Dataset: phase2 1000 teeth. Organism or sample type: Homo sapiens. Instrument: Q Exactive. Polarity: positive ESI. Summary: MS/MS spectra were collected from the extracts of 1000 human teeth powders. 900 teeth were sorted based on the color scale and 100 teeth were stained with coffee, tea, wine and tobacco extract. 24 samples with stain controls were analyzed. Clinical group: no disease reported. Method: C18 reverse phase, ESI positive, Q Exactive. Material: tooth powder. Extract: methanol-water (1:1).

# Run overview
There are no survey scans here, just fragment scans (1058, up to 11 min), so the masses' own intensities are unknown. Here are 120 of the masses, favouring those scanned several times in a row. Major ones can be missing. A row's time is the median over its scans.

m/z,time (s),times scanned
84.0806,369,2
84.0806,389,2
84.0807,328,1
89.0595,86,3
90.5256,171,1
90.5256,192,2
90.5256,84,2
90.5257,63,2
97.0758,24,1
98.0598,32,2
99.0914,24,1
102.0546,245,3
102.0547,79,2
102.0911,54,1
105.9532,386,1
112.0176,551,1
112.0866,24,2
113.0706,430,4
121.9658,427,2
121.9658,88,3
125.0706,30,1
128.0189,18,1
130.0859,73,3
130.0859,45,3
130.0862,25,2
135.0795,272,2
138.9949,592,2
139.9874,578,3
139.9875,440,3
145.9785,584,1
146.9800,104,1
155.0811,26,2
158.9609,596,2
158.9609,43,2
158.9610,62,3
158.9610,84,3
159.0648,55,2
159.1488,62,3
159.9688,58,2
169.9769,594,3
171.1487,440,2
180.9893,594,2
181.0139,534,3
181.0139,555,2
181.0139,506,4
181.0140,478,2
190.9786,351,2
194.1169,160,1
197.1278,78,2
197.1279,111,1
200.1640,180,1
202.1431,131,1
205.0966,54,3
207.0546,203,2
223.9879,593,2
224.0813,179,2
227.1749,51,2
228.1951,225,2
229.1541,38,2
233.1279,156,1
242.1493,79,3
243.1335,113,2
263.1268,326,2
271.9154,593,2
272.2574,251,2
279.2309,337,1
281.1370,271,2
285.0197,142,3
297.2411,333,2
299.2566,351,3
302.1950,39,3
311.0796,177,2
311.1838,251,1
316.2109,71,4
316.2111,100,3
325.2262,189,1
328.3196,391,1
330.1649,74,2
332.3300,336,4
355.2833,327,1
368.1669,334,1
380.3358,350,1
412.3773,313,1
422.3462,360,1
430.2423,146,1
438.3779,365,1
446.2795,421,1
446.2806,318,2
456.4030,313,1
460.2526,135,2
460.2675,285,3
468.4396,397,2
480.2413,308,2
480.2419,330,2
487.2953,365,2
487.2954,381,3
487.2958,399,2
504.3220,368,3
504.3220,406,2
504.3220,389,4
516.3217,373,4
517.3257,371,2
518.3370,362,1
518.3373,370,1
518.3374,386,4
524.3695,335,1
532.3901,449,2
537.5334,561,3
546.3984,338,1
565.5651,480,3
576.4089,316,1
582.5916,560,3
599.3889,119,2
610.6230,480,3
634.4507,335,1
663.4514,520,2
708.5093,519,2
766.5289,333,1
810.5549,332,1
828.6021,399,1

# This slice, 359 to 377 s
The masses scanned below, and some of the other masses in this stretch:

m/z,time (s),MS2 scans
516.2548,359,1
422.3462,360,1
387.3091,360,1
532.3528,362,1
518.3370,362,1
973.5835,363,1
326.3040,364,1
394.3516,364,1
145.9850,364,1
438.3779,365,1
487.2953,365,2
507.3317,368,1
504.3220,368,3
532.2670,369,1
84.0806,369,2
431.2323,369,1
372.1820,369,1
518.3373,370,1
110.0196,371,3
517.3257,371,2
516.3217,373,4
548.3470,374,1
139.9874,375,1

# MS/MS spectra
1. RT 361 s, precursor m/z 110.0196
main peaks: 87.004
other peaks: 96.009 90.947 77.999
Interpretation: Reads as inorganic or metal-containing ion. (p = 0.92)

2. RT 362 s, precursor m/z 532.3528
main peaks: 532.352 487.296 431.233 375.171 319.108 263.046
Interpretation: Ranked ion formulas (unconfirmed): C31H51NO4P+ 0.28. Precursor loses C2H7N to 487.296.

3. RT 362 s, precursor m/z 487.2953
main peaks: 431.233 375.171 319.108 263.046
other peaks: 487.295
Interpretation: Tentatively CC(C)(C)c1cc2c(c(C(C)(C)C)c1)OP(=O)(O)Oc1c(cc(C(C)(C)C)cc1C(C)(C)C)C2 (C29H43O4P, [M+H]+). (p = 0.54). Likely class: Organic phosphoric acids and derivatives.
Candidates for C29H43O4P [M+H]+, with the chance of each:
- CC(C)(C)c1cc2c(c(C(C)(C)C)c1)OP(=O)(O)Oc1c(cc(C(C)(C)C)cc1C(C)(C)C)C2, p=0.54
- CC(C)(C)c1ccc2c(C(C)(C)C)c1Cc1c(C(C)(C)C)ccc(c1C(C)(C)C)OP(=O)(O)O2, p=0.04
- COP1(=O)Oc2c(cc(C(C)(C)C)cc2C(C)(C)C)-c2cc(C(C)(C)C)cc(C(C)(C)C)c2O1, p=0.04
- CC(C)(C)c1cc2c(c(C(C)(C)C)c1)Cc1c(cc(C(C)(C)C)cc1C(C)(C)C)OP(=O)(O)O2, p=0.04
- other, p=0.34
Peak formulas, by exact mass:
- 487.295: precursor
- 431.233: C25H36O4P+ (loss of C4H8)
- 375.171: C21H28O4P+
- 319.108: C17H20O4P+
- 263.046: C13H12O4P+

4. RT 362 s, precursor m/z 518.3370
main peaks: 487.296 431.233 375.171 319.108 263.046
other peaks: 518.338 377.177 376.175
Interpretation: Ranked ion formulas (unconfirmed): C30H49NO4P+ 0.21. Precursor loses CH5N to 487.296.

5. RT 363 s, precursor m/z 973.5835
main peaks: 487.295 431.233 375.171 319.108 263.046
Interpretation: Elutes with scan 3, and together they fit one molecule, C29H43O4P, as [M+H]+ there and [2M+H]+ here. The ion is then C58H87O8P2+.
Peak formulas, by exact mass:
- 431.233: C25H36O4P+
- 375.171: C21H28O4P+
- 319.108: C17H20O4P+
- 263.046: C13H12O4P+

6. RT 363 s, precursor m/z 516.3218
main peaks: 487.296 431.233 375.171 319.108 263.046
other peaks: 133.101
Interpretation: Best ion formula, uncertain: C32H42N3O3+. A better scan would help confirm this.

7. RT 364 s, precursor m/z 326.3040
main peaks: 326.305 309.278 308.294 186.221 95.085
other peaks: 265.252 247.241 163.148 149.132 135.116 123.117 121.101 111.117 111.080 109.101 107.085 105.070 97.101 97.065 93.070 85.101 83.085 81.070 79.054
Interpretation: A weak lead: NAE 18:1, C20H39NO2, [M+H]+. (p = 0.53).
Peak formulas, by exact mass:
- 326.305: precursor
- 309.278: C20H37O2+ (loss of NH3)
- 308.294: C20H38NO+ (loss of H2O)
- 265.252: C18H33O+ (loss of C2H7NO)
- 247.241: C18H31+
- 186.221: C12H28N+
- 149.132: C11H17+
- 135.116: C10H15+
- 123.117: C9H15+
- 121.101: C9H13+
- 111.117: C8H15+
- 111.080: C7H11O+
- 109.101: C8H13+
- 107.085: C8H11+
- 105.070: C8H9+
- 97.101: C7H13+
- 97.065: C6H9O+
- 95.085: C7H11+
- 93.070: C7H9+
- 85.101: C6H13+
- 83.085: C6H11+
- 81.070: C6H9+
- 79.054: C6H7+

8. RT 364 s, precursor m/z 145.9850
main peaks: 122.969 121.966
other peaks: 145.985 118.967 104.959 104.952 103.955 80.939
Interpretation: Reads as inorganic or metal-containing ion. (p = 0.80)

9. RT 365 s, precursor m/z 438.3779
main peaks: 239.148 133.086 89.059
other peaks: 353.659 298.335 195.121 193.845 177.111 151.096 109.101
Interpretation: Ion C23H52NO6+, likely [M+NH4]+ of C23H48O6; structure open. (p = 0.90). Likely class: Organooxygen compounds.
Candidates for C23H48O6 [M+NH4]+, with the chance of each:
- 2-[2-[2-[2-(2-tridecoxyethoxy)ethoxy]ethoxy]ethoxy]ethanol, CCCCCCCCCCCCCOCCOCCOCCOCCOCCO, p=0.13
- CCCCCCCCCCCC(C)OCCOCCOCCOCCOCCO (in silico), p=0.08
- CCCCCCCC(CCCCC)OCCOCCOCCOCCOCCO, p=0.03
- other, p=0.76
Peak formulas, by exact mass:
- 239.148: C10H23O6+
- 151.096: C6H15O4+

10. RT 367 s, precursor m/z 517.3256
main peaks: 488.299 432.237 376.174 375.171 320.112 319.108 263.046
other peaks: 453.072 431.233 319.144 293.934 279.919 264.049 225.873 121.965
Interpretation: Best ion formula, uncertain: C29H45N2O6+. Another ion of the same compound would help confirm this. (p = 0.73).
Peak formulas, by exact mass:
- 488.299: C28H42NO6+ (loss of CH3N)
- 432.237: C24H34NO6+ (loss of C5H11N)
- 376.174: C20H26NO6+
- 320.112: C16H18NO6+
- 264.049: C12H10NO6+

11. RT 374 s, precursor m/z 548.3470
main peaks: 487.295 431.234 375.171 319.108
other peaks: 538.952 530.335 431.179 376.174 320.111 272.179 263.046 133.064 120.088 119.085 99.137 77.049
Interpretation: Ranked ion formulas (unconfirmed): C31H51NO5P+ 0.18. Low-mass fragments fit 119.085 C9H11+.

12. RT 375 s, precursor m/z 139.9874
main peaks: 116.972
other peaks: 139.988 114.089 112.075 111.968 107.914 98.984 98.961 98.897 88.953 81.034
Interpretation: Reads as inorganic or metal-containing ion. A better scan would help confirm this. (p = 0.78)

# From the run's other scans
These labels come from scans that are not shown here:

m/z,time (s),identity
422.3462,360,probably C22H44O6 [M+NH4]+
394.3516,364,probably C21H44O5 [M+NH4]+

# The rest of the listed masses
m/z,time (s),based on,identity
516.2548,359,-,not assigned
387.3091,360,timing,probably [M+H-H2O]+ of the molecule that gives 422.3462 (C22H44O6)
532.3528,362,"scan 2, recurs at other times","not assigned (perhaps background, or a peak's tail)"
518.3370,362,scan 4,not assigned
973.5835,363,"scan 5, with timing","probably [2M+H]+ of the molecule that gives 487.2953 (C29H43O4P), usually a lab contaminant"
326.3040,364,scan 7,"tentatively NAE 18:1, C20H39NO2 [M+H]+"
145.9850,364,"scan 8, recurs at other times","probably an inorganic or metal-containing ion (perhaps background, or a peak's tail)"
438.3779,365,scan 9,probably C23H48O6 [M+NH4]+
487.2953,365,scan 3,"tentatively CC(C)(C)c1cc2c(c(C(C)(C)C)c1)OP(=O)(O)Oc1c(cc(C(C)(C)C)cc1C(C)(C)C)C2, C29H43O4P [M+H]+, usually a lab contaminant"
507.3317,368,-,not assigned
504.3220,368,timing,"probably [M+NH4]+ of the molecule that gives 487.2953 (C29H43O4P), usually a lab contaminant"
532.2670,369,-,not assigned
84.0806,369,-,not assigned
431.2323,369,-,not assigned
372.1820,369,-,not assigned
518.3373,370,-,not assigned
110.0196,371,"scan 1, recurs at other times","probably an inorganic or metal-containing ion (perhaps background, or a peak's tail)"
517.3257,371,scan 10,tentatively C29H45N2O6+
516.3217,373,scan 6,tentatively C32H42N3O3+
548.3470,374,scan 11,not assigned
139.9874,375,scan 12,probably an inorganic or metal-containing ion

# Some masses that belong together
- At 360 s, 2 masses probably come from one molecule, C22H44O6: 422.3462 [M+NH4]+ and 387.3091 [M+H-H2O]+.
- At 365 s, 3 masses probably come from one molecule, tentatively CC(C)(C)c1cc2c(c(C(C)(C)C)c1)OP(=O)(O)Oc1c(cc(C(C)(C)C)cc1C(C)(C)C)C2 (C29H43O4P), usually a lab contaminant: 487.2953 [M+H]+, 504.3220 [M+NH4]+ and 973.5835 [2M+H]+.